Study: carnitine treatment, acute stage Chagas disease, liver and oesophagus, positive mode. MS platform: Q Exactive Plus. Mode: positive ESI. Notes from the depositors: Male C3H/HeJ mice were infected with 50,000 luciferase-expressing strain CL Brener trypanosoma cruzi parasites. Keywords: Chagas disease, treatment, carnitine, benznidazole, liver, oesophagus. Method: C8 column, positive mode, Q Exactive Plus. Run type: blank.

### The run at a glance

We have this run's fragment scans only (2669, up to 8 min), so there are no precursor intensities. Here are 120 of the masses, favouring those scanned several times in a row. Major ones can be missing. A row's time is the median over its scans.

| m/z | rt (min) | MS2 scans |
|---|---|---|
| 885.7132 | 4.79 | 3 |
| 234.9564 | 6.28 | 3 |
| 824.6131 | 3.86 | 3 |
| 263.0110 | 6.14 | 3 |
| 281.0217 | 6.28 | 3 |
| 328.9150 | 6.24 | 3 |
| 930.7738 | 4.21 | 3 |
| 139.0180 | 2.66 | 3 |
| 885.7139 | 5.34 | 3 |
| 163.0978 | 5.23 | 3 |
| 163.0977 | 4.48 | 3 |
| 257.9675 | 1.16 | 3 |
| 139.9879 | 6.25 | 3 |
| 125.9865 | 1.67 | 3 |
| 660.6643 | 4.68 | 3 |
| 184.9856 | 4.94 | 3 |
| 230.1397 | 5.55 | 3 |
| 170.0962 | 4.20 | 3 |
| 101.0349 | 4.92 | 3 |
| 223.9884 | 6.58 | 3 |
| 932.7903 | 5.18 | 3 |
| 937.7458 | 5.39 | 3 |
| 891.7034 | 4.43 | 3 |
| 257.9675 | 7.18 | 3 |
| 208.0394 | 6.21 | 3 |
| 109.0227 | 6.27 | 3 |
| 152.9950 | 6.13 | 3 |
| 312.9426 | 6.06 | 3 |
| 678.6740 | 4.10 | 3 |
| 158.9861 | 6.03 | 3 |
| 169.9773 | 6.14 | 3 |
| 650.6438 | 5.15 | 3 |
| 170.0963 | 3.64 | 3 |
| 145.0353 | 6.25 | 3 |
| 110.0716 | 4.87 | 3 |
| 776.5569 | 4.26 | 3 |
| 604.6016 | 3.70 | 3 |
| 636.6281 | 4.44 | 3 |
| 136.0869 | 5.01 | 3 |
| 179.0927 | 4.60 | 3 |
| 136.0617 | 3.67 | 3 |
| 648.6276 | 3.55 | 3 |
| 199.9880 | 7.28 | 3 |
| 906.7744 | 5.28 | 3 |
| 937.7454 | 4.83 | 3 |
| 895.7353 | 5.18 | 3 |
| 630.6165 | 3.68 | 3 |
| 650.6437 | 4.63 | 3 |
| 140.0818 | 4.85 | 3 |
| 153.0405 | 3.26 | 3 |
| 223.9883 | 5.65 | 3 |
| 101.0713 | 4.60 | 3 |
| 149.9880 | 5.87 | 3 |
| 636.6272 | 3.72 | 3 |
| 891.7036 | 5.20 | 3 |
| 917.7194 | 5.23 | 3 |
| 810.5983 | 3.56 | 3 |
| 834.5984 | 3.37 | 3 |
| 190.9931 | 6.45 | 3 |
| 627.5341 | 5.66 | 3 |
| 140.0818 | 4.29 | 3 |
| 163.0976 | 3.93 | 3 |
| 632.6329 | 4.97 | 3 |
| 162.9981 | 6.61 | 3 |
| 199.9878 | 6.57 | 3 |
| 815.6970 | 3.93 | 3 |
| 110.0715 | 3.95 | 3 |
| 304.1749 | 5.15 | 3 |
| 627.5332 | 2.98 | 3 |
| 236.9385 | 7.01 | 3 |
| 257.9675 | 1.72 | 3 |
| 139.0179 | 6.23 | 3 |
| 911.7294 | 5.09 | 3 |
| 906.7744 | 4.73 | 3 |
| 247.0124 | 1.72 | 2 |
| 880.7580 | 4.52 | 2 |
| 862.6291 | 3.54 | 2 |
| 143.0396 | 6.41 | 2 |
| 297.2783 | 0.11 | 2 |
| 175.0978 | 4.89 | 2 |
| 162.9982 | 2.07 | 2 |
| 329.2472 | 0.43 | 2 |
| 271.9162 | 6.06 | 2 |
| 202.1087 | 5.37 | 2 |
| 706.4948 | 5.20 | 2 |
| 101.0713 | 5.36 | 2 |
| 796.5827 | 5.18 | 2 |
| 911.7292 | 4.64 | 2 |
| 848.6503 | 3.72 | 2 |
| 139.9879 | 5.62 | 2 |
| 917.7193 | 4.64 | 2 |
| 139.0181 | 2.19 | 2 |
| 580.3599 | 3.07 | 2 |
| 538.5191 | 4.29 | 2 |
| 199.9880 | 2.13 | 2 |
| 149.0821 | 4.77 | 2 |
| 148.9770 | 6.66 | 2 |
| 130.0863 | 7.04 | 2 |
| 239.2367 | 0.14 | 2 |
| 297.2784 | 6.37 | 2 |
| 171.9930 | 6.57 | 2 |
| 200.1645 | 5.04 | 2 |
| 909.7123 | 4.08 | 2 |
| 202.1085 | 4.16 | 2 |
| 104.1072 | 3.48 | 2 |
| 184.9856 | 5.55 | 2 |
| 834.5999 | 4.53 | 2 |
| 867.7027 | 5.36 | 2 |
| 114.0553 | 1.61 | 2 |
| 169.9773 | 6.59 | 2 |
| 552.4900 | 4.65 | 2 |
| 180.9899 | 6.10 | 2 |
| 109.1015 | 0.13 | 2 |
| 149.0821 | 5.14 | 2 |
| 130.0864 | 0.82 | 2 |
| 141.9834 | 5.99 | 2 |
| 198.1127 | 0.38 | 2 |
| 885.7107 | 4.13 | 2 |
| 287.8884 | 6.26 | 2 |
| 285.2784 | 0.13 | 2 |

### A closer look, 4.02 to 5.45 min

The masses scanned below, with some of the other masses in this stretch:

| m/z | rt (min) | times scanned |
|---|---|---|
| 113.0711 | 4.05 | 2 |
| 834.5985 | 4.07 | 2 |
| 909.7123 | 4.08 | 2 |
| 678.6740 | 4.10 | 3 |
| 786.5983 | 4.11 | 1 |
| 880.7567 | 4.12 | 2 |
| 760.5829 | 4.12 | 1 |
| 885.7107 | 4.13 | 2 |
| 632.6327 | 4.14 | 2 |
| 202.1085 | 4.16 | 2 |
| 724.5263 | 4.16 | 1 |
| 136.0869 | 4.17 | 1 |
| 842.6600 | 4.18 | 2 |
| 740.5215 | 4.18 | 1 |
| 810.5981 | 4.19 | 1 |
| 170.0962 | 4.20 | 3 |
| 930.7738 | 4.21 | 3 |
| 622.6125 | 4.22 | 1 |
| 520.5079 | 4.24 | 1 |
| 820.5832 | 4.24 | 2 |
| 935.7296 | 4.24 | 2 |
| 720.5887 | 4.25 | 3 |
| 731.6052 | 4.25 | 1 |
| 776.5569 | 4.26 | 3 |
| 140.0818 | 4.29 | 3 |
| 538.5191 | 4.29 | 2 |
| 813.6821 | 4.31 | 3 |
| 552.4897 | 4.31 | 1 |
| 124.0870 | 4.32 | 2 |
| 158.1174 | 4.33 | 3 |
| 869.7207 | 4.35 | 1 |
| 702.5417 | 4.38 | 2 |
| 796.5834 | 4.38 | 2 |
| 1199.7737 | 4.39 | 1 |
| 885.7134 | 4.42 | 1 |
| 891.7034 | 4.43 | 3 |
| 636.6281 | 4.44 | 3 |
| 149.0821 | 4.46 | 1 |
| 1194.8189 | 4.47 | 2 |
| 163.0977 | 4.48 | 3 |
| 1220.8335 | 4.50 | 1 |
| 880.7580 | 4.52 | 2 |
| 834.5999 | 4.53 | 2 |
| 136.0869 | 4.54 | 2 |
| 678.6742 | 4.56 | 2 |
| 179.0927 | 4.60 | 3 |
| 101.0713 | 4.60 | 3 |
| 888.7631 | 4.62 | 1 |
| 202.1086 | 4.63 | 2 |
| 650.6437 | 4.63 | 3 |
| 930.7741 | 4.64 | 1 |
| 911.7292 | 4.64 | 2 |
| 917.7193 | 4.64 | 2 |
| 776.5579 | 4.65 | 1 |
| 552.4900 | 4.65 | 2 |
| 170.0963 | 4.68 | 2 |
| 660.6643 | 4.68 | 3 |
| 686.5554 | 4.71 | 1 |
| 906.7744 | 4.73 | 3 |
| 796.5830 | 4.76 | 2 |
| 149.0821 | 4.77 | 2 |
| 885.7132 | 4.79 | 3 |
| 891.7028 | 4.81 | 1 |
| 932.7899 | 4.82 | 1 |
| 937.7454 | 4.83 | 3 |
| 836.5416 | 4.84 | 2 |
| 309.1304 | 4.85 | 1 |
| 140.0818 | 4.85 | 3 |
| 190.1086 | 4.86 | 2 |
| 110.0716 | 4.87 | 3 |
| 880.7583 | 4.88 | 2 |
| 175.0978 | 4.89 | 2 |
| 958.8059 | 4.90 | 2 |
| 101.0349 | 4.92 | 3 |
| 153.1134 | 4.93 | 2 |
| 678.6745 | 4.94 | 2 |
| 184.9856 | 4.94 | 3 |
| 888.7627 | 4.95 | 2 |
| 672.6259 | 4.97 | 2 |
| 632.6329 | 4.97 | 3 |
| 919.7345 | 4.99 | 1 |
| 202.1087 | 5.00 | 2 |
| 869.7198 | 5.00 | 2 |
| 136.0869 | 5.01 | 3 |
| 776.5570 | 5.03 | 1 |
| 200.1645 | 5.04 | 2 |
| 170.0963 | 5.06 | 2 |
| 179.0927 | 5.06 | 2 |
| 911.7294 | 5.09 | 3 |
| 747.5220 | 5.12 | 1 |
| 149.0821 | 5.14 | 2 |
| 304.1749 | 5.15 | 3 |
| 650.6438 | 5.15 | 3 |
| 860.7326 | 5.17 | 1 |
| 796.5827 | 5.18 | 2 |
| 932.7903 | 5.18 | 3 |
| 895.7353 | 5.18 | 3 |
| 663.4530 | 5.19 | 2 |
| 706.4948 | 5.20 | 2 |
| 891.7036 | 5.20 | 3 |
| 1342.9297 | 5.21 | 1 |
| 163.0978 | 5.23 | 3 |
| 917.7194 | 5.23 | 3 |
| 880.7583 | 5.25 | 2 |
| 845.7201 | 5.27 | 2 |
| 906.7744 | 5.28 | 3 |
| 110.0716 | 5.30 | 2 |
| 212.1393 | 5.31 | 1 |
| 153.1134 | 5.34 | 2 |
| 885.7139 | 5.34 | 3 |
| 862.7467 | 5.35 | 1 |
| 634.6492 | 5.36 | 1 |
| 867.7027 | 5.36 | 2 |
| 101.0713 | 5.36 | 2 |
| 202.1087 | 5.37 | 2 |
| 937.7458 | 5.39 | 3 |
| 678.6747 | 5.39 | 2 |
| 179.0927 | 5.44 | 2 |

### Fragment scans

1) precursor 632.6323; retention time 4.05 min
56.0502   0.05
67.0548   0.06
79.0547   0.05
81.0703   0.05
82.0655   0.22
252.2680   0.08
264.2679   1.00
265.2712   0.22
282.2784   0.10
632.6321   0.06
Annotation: ceramide; Cer 18:1;O2/24:0; C42H83NO3; [M+H-H2O]+. Double-bond positions are not determined.
Peak formulas, by exact mass:
56.0502: C3H6N+
67.0548: C5H7+
79.0547: C6H7+
81.0703: C6H9+
82.0655: C5H8N+
252.2680: C17H34N+
264.2679: C18H34N+
282.2784: C18H36NO+
632.6321: C42H82NO2+ (precursor)

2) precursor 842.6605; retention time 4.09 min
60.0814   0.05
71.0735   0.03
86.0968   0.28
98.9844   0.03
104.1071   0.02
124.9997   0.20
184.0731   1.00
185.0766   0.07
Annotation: Lipid: PC 40:2 (C48H92NO8P, [M+H]+).
Peak formulas, by exact mass:
60.0814: C3H10N+
86.0968: C5H12N+
124.9997: C2H6O4P+
184.0731: C5H15NO4P+

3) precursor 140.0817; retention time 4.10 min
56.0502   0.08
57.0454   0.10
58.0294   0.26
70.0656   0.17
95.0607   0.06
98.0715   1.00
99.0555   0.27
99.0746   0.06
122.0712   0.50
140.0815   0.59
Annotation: The ion is C6H10N3O+. (p = 0.99).
Peak formulas, by exact mass:
56.0502: C3H6N+ (loss of C3H4N2O)
57.0454: C2H5N2+ (loss of C4H5NO)
58.0294: C2H4NO+ (loss of C4H6N2)
70.0656: C4H8N+ (loss of C2H2N2O)
95.0607: C5H7N2+ (loss of CH3NO)
98.0715: C4H8N3+ (loss of C2H2O)
99.0555: C4H7N2O+ (loss of C2H3N)
122.0712: C6H8N3+ (loss of H2O)
140.0815: C6H10N3O+ (precursor)

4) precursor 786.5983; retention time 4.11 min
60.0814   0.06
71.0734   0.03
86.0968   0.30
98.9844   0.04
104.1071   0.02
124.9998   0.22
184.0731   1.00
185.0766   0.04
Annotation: phosphatidylcholine; PC 36:2; C44H84NO8P; [M+H]+.
Peak formulas, by exact mass:
60.0814: C3H10N+
86.0968: C5H12N+
124.9998: C2H6O4P+
184.0731: C5H15NO4P+

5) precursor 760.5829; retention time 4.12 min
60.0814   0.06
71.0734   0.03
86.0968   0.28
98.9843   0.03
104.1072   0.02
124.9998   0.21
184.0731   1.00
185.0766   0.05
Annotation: Fragments are those of a phosphatidylcholine. Mass fits PC 34:1, C42H82NO8P, as [M+H]+.
Peak formulas, by exact mass:
60.0814: C3H10N+
86.0968: C5H12N+
124.9998: C2H6O4P+
184.0731: C5H15NO4P+

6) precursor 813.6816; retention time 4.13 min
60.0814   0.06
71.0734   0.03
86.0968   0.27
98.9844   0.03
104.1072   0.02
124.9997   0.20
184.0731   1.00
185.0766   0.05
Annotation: [M+H]+ of SM 42:2;O2, C47H93N2O6P (rule-based lipid annotation). Sum composition; the individual chains are not resolved.
Peak formulas, by exact mass:
60.0814: C3H10N+
86.0968: C5H12N+
124.9997: C2H6O4P+
184.0731: C5H15NO4P+

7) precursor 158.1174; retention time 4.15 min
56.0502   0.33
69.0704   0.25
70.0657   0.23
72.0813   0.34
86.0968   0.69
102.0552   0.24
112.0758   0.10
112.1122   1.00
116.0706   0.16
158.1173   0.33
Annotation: C8H16NO2+; most likely C8H15NO2 as [M+H]+. No structure assigned. (p = 0.86).
Structure candidates for C8H15NO2 [M+H]+, most likely first:
2-(ethenylamino)-4-methylpentanoic acid, C=CNC(CC(C)C)C(=O)O (0.13)
2-methyl-4-(2-methylpropyl)-1,3-oxazolidin-5-one, CC(C)CC1NC(C)OC1=O (0.04)
other (0.83)
Peak formulas, by exact mass:
56.0502: C3H6N+
69.0704: C5H9+ (loss of C3H7NO2)
70.0657: C4H8N+ (loss of C4H8O2)
72.0813: C4H10N+ (loss of C4H6O2)
86.0968: C5H12N+ (loss of C3H4O2)
102.0552: C4H8NO2+ (loss of C4H8)
112.0758: C6H10NO+ (loss of C2H6O)
112.1122: C7H14N+ (loss of CH2O2)
116.0706: C5H10NO2+ (loss of C3H6)
158.1173: C8H16NO2+ (precursor)

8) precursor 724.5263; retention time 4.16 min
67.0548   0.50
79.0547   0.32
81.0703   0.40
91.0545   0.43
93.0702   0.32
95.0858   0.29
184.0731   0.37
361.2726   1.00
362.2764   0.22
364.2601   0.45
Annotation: The ion is C41H75NO7P+. (p = 1.00). Likely class: Glycerophospholipids.
Peak formulas, by exact mass:
67.0548: C5H7+
79.0547: C6H7+
81.0703: C6H9+
91.0545: C7H7+
93.0702: C7H9+
95.0858: C7H11+
184.0731: C5H15NO4P+
361.2726: C23H37O3+
364.2601: C18H39NO4P+

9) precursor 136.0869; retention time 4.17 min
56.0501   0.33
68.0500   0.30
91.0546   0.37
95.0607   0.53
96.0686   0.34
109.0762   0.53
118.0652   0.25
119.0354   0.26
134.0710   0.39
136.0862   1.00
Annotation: The ion is C7H10N3+. (p = 0.96).
Peak formulas, by exact mass:
56.0501: C3H6N+ (loss of C4H4N2)
68.0500: C4H6N+ (loss of C3H4N2)
95.0607: C5H7N2+ (loss of C2H3N)
109.0762: C6H9N2+ (loss of HCN)
136.0862: C7H10N3+ (precursor)

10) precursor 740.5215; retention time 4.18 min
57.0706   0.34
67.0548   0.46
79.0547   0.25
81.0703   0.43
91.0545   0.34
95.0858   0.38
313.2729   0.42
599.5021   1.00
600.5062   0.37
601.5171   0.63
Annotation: phosphatidylethanolamine; PE 36:4; C41H74NO8P; [M+H]+. Only the total of carbons and double bonds is known.
Peak formulas, by exact mass:
57.0706: C4H9+
67.0548: C5H7+
79.0547: C6H7+
81.0703: C6H9+
91.0545: C7H7+
95.0858: C7H11+
313.2729: C19H37O3+
599.5021: C39H67O4+
601.5171: C39H69O4+

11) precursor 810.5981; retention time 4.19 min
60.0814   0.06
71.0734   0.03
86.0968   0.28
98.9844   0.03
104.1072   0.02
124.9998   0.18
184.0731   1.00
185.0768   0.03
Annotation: Level 3: PC 38:4 | C46H84NO8P | [M+H]+.
Peak formulas, by exact mass:
60.0814: C3H10N+
86.0968: C5H12N+
124.9998: C2H6O4P+
184.0731: C5H15NO4P+

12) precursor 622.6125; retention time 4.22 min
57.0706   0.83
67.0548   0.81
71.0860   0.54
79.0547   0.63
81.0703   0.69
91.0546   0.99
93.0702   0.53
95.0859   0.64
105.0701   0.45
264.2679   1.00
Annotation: ceramide; Cer 18:1;O2/22:0; C40H79NO3; [M+H]+. Double-bond positions are not determined.
Peak formulas, by exact mass:
57.0706: C4H9+
67.0548: C5H7+
71.0860: C5H11+
79.0547: C6H7+
81.0703: C6H9+
91.0546: C7H7+
93.0702: C7H9+
95.0859: C7H11+
105.0701: C8H9+
264.2679: C18H34N+

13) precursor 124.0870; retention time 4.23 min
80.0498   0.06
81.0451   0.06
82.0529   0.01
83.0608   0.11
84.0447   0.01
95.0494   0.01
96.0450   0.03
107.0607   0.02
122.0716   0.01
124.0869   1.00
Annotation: The ion is C6H10N3+. (p = 1.00). Likely class: Diazines.
Peak formulas, by exact mass:
80.0498: C5H6N+ (loss of CH4N2)
81.0451: C4H5N2+ (loss of C2H5N)
83.0608: C4H7N2+ (loss of C2H3N)
107.0607: C6H7N2+ (loss of NH3)
124.0869: C6H10N3+ (precursor)

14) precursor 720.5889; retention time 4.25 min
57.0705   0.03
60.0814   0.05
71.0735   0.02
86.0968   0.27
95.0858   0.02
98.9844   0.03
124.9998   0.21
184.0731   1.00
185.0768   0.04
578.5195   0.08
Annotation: Lipid: PC O-32:0 (C40H82NO7P, [M+H]+). Only the total of carbons and double bonds is known.
Peak formulas, by exact mass:
60.0814: C3H10N+
86.0968: C5H12N+
124.9998: C2H6O4P+
184.0731: C5H15NO4P+

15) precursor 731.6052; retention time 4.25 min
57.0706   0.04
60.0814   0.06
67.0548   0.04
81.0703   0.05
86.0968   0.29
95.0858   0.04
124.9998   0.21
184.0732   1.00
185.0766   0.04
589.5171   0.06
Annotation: [M+H]+ of SM 36:1;O2, C41H83N2O6P (rule-based lipid annotation).
Peak formulas, by exact mass:
60.0814: C3H10N+
67.0548: C5H7+
81.0703: C6H9+
86.0968: C5H12N+
124.9998: C2H6O4P+
184.0732: C5H15NO4P+

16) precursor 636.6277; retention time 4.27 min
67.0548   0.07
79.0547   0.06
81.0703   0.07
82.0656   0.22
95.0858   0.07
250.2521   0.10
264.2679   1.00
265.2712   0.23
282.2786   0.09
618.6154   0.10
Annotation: The fragments point to ceramide: Cer 18:1;O2/23:0, C41H81NO3, [M+H]+. Double-bond positions are not determined.
Peak formulas, by exact mass:
67.0548: C5H7+
79.0547: C6H7+
81.0703: C6H9+
82.0656: C5H8N+
95.0858: C7H11+
250.2521: C17H32N+
264.2679: C18H34N+
282.2786: C18H36NO+

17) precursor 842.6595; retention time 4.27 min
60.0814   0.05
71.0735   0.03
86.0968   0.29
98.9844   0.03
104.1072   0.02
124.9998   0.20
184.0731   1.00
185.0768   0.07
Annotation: Lipid: PC 40:2 (C48H92NO8P, [M+H]+). Sum composition; the individual chains are not resolved.
Peak formulas, by exact mass:
60.0814: C3H10N+
86.0968: C5H12N+
124.9998: C2H6O4P+
184.0731: C5H15NO4P+

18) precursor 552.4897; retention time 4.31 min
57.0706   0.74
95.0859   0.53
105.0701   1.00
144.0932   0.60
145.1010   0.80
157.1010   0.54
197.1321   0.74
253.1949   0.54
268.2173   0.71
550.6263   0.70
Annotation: Small ions: 157.1010 C12H13+, 145.1010 C11H13+, 105.0701 C8H9+, 95.0859 C7H11+, 57.0706 C4H9+. Formula: undetermined. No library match.

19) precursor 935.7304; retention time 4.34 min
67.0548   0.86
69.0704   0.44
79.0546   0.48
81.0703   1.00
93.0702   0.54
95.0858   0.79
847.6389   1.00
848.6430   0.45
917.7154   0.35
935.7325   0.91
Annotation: Ion formula probably C57H100NaO8+.
Peak formulas, by exact mass:
67.0548: C5H7+
69.0704: C5H9+
79.0546: C6H7+
81.0703: C6H9+
93.0702: C7H9+
95.0858: C7H11+
935.7325: C57H100NaO8+ (precursor)

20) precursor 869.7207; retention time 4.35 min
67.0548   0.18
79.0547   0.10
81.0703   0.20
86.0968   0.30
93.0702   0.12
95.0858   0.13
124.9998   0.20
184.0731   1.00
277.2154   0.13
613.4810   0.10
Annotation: Small ions: 95.0858 C7H11+, 93.0702 C7H9+, 86.0968 C5H12N+, 81.0703 C6H9+, 79.0547 C6H7+, 67.0548 C5H7+. Formula: undetermined. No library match.

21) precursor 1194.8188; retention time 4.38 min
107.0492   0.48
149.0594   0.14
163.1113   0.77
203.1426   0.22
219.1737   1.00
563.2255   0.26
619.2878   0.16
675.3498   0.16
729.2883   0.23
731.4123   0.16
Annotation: Likely Antioxidant 1010, CC(C)(C)c1cc(CCC(=O)OCC(COC(=O)CCc2cc(C(C)(C)C)c(O)c(C(C)(C)C)c2)(COC(=O)CCc2cc(C(C)(C)C)c(O)c(C(C)(C)C)c2)COC(=O)CCc2cc(C(C)(C)C)c(O)c(C(C)(C)C)c2)cc(C(C)(C)C)c1O (C73H108O12, [M+NH4]+). (p = 0.83).
Structure candidates for C73H108O12 [M+NH4]+, most likely first:
Antioxidant 1010, CC(C)(C)c1cc(CCC(=O)OCC(COC(=O)CCc2cc(C(C)(C)C)c(O)c(C(C)(C)C)c2)(COC(=O)CCc2cc(C(C)(C)C)c(O)c(C(C)(C)C)c2)COC(=O)CCc2cc(C(C)(C)C)c(O)c(C(C)(C)C)c2)cc(C(C)(C)C)c1O (0.83)
other (0.17)
Peak formulas, by exact mass:
107.0492: C7H7O+ hydroxybenzyl
149.0594: C9H9O2+
163.1113: C11H15O+
203.1426: C14H19O+
219.1737: C15H23O+
729.2883: C41H45O12+

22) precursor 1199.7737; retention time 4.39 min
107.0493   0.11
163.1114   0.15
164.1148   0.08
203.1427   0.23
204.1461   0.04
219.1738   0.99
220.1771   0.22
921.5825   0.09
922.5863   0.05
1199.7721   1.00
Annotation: Elutes with scan 21, and together they fit one molecule, C73H108O12, as [M+NH4]+ there and [M+Na]+ here. Likely Antioxidant 1010, CC(C)(C)c1cc(CCC(=O)OCC(COC(=O)CCc2cc(C(C)(C)C)c(O)c(C(C)(C)C)c2)(COC(=O)CCc2cc(C(C)(C)C)c(O)c(C(C)(C)C)c2)COC(=O)CCc2cc(C(C)(C)C)c(O)c(C(C)(C)C)c2)cc(C(C)(C)C)c1O (C73H108O12, [M+Na]+). (p = 0.89).
Structure candidates for C73H108O12 [M+Na]+, most likely first:
Antioxidant 1010, CC(C)(C)c1cc(CCC(=O)OCC(COC(=O)CCc2cc(C(C)(C)C)c(O)c(C(C)(C)C)c2)(COC(=O)CCc2cc(C(C)(C)C)c(O)c(C(C)(C)C)c2)COC(=O)CCc2cc(C(C)(C)C)c(O)c(C(C)(C)C)c2)cc(C(C)(C)C)c1O (0.89)
other (0.11)
Peak formulas, by exact mass:
107.0493: C7H7O+ hydroxybenzyl
163.1114: C11H15O+
203.1427: C14H19O+
219.1738: C15H23O+
921.5825: C56H82NaO9+
1199.7721: C73H108NaO12+ (precursor)

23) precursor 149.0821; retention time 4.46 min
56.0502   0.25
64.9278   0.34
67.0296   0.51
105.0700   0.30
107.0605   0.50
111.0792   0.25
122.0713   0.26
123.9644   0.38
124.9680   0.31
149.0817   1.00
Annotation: Ion formula probably C7H9N4+.

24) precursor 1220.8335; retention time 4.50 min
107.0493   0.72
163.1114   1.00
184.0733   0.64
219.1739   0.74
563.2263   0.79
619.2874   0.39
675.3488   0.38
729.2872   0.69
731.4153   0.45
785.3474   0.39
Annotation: Small ions: 107.0493 C7H7O+. Formula: undetermined. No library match.

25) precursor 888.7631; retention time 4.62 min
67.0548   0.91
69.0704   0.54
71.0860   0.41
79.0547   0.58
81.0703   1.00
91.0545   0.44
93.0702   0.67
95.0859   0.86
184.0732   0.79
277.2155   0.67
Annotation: Small ions: 95.0859 C7H11+, 93.0702 C7H9+, 91.0545 C7H7+, 81.0703 C6H9+, 79.0547 C6H7+, 71.0860 C5H11+, 69.0704 C5H9+, 67.0548 C5H7+. Formula: undetermined. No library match.

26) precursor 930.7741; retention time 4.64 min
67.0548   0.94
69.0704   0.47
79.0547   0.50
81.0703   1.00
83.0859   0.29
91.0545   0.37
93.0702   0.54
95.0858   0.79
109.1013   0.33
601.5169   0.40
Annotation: Ion formula probably C57H104NO8+. (p = 0.57).
Peak formulas, by exact mass:
67.0548: C5H7+
69.0704: C5H9+
79.0547: C6H7+
81.0703: C6H9+
83.0859: C6H11+
91.0545: C7H7+
93.0702: C7H9+
95.0858: C7H11+
109.1013: C8H13+

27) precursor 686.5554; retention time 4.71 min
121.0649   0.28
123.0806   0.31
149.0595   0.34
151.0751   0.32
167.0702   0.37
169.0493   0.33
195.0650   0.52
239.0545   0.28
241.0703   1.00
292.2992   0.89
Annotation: Ion formula probably C39H76NO8+. (p = 0.51).
Peak formulas, by exact mass:
121.0649: C8H9O+
123.0806: C8H11O+
149.0595: C9H9O2+
151.0751: C9H11O2+
167.0702: C9H11O3+
169.0493: C8H9O4+
195.0650: C10H11O4+
239.0545: C11H11O6+
241.0703: C11H13O6+
292.2992: C20H38N+

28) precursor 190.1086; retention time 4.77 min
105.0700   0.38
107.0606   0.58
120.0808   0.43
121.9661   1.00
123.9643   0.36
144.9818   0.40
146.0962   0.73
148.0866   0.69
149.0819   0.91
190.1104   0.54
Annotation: The ion is C9H12N5+. (p = 0.92).
Peak formulas, by exact mass:
107.0606: C6H7N2+ (loss of C3H5N3)
148.0866: C8H10N3+ (loss of CH2N2)
149.0819: C7H9N4+ (loss of C2H3N)
190.1104: C9H12N5+ (precursor)

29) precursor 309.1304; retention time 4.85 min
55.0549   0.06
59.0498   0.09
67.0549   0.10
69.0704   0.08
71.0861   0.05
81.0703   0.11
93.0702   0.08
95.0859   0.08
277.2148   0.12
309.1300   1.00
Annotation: Ion formula probably C14H22NaO6+. A better scan would help confirm this. (p = 0.74).
Peak formulas, by exact mass:
55.0549: C4H7+
59.0498: C3H7O+
67.0549: C5H7+
69.0704: C5H9+
71.0861: C5H11+
81.0703: C6H9+
93.0702: C7H9+
95.0859: C7H11+
309.1300: C14H22NaO6+ (precursor)

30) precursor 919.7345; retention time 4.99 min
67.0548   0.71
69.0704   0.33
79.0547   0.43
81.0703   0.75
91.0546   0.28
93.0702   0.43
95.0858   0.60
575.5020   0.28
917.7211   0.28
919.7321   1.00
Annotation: Small ions: 95.0858 C7H11+, 93.0702 C7H9+, 91.0546 C7H7+, 81.0703 C6H9+, 79.0547 C6H7+, 69.0704 C5H9+, 67.0548 C5H7+. Formula: undetermined. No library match.

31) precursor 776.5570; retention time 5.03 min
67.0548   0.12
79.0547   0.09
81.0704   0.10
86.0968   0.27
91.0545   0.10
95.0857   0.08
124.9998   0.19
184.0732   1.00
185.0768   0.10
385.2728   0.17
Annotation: Ion formula probably C45H79NO7P+. (p = 0.85). Likely class: Glycerophospholipids.
Peak formulas, by exact mass:
67.0548: C5H7+
79.0547: C6H7+
81.0704: C6H9+
86.0968: C5H12N+
91.0545: C7H7+
95.0857: C7H11+
124.9998: C2H6O4P+
184.0732: C5H15NO4P+

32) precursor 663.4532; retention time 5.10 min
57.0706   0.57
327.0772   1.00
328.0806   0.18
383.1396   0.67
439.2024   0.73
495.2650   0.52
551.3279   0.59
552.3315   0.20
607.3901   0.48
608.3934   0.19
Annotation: Tentative: Tris(2,4-di-tert-butylphenyl)phosphate (C42H63O4P, [M+H]+), CC(C)(C)c1ccc(OP(=O)(Oc2ccc(C(C)(C)C)cc2C(C)(C)C)Oc2ccc(C(C)(C)C)cc2C(C)(C)C)c(C(C)(C)C)c1, or a close isomer.
Peak formulas, by exact mass:
327.0772: C18H16O4P+
383.1396: C22H24O4P+
439.2024: C26H32O4P+
495.2650: C30H40O4P+
551.3279: C34H48O4P+
607.3901: C38H56O4P+ (loss of C4H8)

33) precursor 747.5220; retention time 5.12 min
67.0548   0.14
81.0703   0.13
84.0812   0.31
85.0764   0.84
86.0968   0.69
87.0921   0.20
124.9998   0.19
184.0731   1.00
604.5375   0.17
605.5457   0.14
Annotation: Small ions: 87.0921 C4H11N2+, 86.0968 C5H12N+, 85.0764 C4H9N2+, 84.0812 C5H10N+, 81.0703 C6H9+, 67.0548 C5H7+. Formula: undetermined. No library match.

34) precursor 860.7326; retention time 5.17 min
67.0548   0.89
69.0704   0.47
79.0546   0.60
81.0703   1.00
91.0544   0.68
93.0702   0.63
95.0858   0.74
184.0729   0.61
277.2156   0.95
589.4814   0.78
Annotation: Small ions: 95.0858 C7H11+, 93.0702 C7H9+, 91.0544 C7H7+, 81.0703 C6H9+, 79.0546 C6H7+, 69.0704 C5H9+, 67.0548 C5H7+. Formula: undetermined. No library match.

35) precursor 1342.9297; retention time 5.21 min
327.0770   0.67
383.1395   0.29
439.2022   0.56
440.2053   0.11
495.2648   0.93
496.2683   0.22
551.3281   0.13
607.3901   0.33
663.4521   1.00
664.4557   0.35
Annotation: Comes out with scan 32, and the two masses fit one molecule, C42H63O4P, as [M+H]+ there and [2M+NH4]+ here. The ion is then C84H130NO8P2+.

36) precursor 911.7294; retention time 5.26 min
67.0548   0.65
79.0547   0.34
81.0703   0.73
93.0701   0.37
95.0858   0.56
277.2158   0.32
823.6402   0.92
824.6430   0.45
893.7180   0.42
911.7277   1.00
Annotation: Ion formula probably C55H100NaO8+. (p = 0.54).
Peak formulas, by exact mass:
67.0548: C5H7+
79.0547: C6H7+
81.0703: C6H9+
93.0701: C7H9+
95.0858: C7H11+
277.2158: C18H29O2+
823.6402: C50H88NaO7+ (loss of C5H12O)
893.7180: C55H98NaO7+ (loss of H2O)
911.7277: C55H100NaO8+ (precursor)

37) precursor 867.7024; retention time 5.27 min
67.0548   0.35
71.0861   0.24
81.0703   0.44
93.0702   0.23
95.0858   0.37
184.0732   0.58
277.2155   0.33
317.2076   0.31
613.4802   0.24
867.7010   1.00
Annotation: Small ions: 95.0858 C7H11+, 93.0702 C7H9+, 81.0703 C6H9+, 71.0861 C5H11+, 67.0548 C5H7+. Formula: undetermined. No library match.

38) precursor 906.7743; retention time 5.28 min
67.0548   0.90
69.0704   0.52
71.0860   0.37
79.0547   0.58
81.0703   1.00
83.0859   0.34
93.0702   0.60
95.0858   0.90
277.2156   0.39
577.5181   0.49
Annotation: Ion formula probably C55H104NO8+.
Peak formulas, by exact mass:
67.0548: C5H7+
69.0704: C5H9+
71.0860: C5H11+
79.0547: C6H7+
81.0703: C6H9+
83.0859: C6H11+
93.0702: C7H9+
95.0858: C7H11+
277.2156: C18H29O2+
577.5181: C37H69O4+

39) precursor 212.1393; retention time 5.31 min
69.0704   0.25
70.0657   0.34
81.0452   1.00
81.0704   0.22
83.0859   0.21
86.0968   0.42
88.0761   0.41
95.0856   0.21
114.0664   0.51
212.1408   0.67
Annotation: C10H18N3O2+; most likely C10H17N3O2 as [M+H]+. No structure assigned. (p = 0.82).
Structure candidates for C10H17N3O2 [M+H]+, most likely first:
CCC(C)C(NCc1cnc[nH]1)C(=O)O (in silico) (0.15)
other (0.85)
Peak formulas, by exact mass:
69.0704: C5H9+
70.0657: C4H8N+
81.0452: C4H5N2+
81.0704: C6H9+
83.0859: C6H11+
86.0968: C5H12N+
88.0761: C4H10NO+
95.0856: C7H11+
114.0664: C4H8N3O+ (loss of C6H10O)
212.1408: C10H18N3O2+ (precursor)

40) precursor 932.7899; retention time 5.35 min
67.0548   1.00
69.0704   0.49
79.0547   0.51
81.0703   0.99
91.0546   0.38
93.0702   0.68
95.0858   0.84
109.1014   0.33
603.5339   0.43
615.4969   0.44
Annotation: Ion formula probably C57H106NO8+.
Peak formulas, by exact mass:
67.0548: C5H7+
69.0704: C5H9+
79.0547: C6H7+
81.0703: C6H9+
91.0546: C7H7+
93.0702: C7H9+
95.0858: C7H11+
109.1014: C8H13+
603.5339: C39H71O4+
615.4969: C39H67O5+

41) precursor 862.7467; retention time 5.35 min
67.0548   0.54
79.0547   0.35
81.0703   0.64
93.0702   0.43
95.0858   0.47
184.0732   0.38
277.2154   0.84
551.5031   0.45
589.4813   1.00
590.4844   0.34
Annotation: Small ions: 95.0858 C7H11+, 93.0702 C7H9+, 81.0703 C6H9+, 79.0547 C6H7+, 67.0548 C5H7+. Formula: undetermined. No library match.

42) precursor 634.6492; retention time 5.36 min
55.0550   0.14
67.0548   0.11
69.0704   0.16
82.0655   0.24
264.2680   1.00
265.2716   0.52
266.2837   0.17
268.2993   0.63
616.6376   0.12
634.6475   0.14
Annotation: C42H84NO2+; most likely C42H83NO2 as [M+H]+. No structure assigned. (p = 0.82).
Structure candidates for C42H83NO2 [M+H]+, most likely first:
N-[(2S,3R)-3-hydroxyoctadecan-2-yl]tetracos-15-enamide, CCCCCCCCC=CCCCCCCCCCCCCCC(=O)NC(C)C(O)CCCCCCCCCCCCCCC (0.15)
CCCCCCCCC=CCCCCCCCCCCCCCC(=O)NCCCCCCCCCCCCCCCCCCO (in silico) (0.07)
other (0.78)
Peak formulas, by exact mass:
55.0550: C4H7+
67.0548: C5H7+
69.0704: C5H9+
82.0655: C5H8N+
264.2680: C18H34N+
266.2837: C18H36N+
268.2993: C18H38N+
616.6376: C42H82NO+ (loss of H2O)

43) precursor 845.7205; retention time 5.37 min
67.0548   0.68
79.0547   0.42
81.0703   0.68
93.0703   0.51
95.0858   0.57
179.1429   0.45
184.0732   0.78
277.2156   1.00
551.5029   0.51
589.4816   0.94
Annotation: Small ions: 95.0858 C7H11+, 93.0703 C7H9+, 81.0703 C6H9+, 79.0547 C6H7+, 67.0548 C5H7+. Formula: undetermined. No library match.

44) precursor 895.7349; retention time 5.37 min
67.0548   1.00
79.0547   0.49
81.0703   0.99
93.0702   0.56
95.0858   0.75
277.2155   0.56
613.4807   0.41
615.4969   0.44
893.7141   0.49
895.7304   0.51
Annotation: Small ions: 95.0858 C7H11+, 93.0702 C7H9+, 81.0703 C6H9+, 79.0547 C6H7+, 67.0548 C5H7+. Formula: undetermined. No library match.

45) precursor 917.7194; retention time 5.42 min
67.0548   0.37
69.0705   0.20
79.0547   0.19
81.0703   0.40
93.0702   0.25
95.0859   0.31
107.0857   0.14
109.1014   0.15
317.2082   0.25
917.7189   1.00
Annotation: Small ions: 109.1014 C8H13+, 107.0857 C8H11+, 95.0859 C7H11+, 93.0702 C7H9+, 81.0703 C6H9+, 79.0547 C6H7+, 69.0705 C5H9+, 67.0548 C5H7+. Formula: undetermined. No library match.

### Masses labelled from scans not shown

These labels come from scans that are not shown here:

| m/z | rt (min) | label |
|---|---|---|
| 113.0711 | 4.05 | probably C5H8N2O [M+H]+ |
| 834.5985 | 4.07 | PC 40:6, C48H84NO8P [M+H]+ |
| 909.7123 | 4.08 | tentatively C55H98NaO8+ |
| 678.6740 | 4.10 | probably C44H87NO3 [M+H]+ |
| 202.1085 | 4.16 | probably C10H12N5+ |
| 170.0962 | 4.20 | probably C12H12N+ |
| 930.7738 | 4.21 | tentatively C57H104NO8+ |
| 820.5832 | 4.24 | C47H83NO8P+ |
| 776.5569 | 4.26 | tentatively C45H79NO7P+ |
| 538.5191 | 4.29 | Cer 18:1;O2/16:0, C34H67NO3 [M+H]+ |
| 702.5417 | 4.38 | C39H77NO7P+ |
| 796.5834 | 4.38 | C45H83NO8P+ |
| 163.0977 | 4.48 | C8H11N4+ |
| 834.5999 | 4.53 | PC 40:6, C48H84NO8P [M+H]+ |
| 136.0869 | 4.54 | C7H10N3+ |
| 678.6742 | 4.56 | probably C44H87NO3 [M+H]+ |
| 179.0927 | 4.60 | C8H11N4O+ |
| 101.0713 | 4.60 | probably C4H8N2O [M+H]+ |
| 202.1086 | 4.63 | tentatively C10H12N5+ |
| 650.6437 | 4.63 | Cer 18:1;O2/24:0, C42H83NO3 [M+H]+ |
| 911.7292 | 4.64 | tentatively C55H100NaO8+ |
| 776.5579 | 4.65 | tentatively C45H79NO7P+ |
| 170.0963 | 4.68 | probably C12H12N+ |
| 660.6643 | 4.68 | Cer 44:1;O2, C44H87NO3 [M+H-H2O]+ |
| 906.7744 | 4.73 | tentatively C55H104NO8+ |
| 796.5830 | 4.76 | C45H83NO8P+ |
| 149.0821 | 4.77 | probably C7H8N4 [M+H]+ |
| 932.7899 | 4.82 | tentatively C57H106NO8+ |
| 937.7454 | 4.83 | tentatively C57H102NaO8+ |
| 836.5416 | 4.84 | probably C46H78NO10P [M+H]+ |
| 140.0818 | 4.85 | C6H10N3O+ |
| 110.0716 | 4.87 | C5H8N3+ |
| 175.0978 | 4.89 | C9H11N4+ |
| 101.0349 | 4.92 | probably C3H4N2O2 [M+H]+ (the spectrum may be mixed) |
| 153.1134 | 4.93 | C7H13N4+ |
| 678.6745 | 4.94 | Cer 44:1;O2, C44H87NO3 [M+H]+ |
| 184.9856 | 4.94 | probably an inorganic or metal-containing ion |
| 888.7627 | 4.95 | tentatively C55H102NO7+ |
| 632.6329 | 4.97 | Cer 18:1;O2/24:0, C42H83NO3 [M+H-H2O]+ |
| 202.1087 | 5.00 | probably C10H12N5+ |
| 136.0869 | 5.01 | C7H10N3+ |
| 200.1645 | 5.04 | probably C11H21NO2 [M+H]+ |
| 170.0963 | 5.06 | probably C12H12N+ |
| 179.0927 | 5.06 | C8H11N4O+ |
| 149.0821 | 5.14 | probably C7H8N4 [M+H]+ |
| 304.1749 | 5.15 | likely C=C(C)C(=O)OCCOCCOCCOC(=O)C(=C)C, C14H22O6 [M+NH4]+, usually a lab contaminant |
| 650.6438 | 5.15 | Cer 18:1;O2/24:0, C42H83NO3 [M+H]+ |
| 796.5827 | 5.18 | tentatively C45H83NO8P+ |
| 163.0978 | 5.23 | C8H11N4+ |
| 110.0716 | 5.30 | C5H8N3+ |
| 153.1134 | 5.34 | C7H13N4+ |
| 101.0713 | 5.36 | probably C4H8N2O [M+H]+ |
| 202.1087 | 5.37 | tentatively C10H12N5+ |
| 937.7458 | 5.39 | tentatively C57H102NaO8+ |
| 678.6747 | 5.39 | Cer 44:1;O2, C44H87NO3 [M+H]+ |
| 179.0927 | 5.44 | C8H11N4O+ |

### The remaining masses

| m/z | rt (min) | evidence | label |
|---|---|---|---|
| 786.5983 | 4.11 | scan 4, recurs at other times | PC 36:2, C44H84NO8P [M+H]+ (perhaps background, or a peak's tail) |
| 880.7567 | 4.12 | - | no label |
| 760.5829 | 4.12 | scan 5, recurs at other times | PC 34:1, C42H82NO8P [M+H]+ (perhaps background, or a peak's tail) |
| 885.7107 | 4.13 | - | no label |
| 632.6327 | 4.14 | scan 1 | Cer 18:1;O2/24:0, C42H83NO3 [M+H-H2O]+ |
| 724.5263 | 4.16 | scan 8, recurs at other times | C41H75NO7P+ (perhaps background, or a peak's tail) |
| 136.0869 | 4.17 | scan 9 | C7H10N3+ |
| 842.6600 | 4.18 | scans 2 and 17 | PC 40:2, C48H92NO8P [M+H]+ |
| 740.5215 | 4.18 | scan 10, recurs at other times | PE 36:4, C41H74NO8P [M+H]+ (perhaps background, or a peak's tail) |
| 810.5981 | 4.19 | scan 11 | PC 38:4, C46H84NO8P [M+H]+ |
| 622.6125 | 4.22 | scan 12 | Cer 18:1;O2/22:0, C40H79NO3 [M+H]+ |
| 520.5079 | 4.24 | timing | probably [M+H-H2O]+ of the molecule that gives 538.5191 (Cer 18:1;O2/16:0) |
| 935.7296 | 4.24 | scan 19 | tentatively C57H100NaO8+ |
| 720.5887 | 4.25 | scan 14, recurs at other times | PC O-32:0, C40H82NO7P [M+H]+ (perhaps background, or a peak's tail) |
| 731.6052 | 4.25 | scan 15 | SM 36:1;O2, C41H83N2O6P [M+H]+ |
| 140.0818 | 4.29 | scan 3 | C6H10N3O+ |
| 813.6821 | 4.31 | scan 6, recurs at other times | SM 42:2;O2, C47H93N2O6P [M+H]+ (perhaps background, or a peak's tail) |
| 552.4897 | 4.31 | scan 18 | no label |
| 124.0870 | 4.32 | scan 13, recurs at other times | C6H10N3+ (perhaps background, or a peak's tail) |
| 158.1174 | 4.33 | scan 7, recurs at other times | probably C8H15NO2 [M+H]+ (perhaps background, or a peak's tail) |
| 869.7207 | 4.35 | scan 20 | no label |
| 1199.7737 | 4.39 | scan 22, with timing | probably [M+Na]+ of the molecule that gives 1194.8189 (likely Antioxidant 1010), usually a lab contaminant |
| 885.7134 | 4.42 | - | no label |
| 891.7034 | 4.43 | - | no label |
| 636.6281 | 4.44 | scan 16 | Cer 18:1;O2/23:0, C41H81NO3 [M+H]+ |
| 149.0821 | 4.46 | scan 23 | tentatively C7H9N4+ |
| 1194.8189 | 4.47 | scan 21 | likely Antioxidant 1010, C73H108O12 [M+NH4]+, usually a lab contaminant |
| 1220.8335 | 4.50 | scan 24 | no label |
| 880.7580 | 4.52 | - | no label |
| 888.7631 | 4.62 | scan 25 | no label |
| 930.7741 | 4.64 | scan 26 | tentatively C57H104NO8+ |
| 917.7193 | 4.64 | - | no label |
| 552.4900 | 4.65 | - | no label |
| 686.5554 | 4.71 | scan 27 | tentatively C39H76NO8+ |
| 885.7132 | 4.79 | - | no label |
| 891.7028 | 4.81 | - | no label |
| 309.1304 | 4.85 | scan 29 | tentatively C14H22NaO6+ |
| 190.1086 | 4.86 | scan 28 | C9H12N5+ |
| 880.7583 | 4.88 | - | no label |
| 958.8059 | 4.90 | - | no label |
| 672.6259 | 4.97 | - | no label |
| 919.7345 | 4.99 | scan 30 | no label |
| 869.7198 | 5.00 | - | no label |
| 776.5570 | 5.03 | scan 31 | tentatively C45H79NO7P+ |
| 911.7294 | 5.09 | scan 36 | tentatively C55H100NaO8+ |
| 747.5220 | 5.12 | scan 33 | no label |
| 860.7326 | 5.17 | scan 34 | no label |
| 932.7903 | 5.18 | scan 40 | tentatively C57H106NO8+ |
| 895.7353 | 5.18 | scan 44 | no label |
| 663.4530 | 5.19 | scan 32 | tentatively Tris(2,4-di-tert-butylphenyl)phosphate or an isomer, C42H63O4P [M+H]+, usually a lab contaminant |
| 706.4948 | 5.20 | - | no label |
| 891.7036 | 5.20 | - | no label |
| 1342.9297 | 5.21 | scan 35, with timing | probably [2M+NH4]+ of the molecule that gives 663.4530 (tentatively Tris(2,4-di-tert-butylphenyl)phosphate or an isomer), usually a lab contaminant |
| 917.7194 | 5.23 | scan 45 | no label |
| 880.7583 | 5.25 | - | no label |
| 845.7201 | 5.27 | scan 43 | no label |
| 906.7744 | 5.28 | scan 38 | tentatively C55H104NO8+ |
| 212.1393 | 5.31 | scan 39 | probably C10H17N3O2 [M+H]+ |
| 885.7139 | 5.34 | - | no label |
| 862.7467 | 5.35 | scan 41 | no label |
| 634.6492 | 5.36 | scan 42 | probably C42H83NO2 [M+H]+ |
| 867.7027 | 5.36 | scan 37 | no label |

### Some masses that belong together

- At 4.29 min, 2 masses probably come from one molecule, Cer 18:1;O2/16:0 (C34H67NO3): 538.5191 [M+H]+ and 520.5079 [M+H-H2O]+.
- At 4.47 min, 2 masses probably come from one molecule, likely Antioxidant 1010 (C73H108O12), usually a lab contaminant: 1194.8189 [M+NH4]+ and 1199.7737 [M+Na]+.
- At 5.19 min, 2 masses probably come from one molecule, tentatively Tris(2,4-di-tert-butylphenyl)phosphate or an isomer (C42H63O4P), usually a lab contaminant: 663.4530 [M+H]+ and 1342.9297 [2M+NH4]+.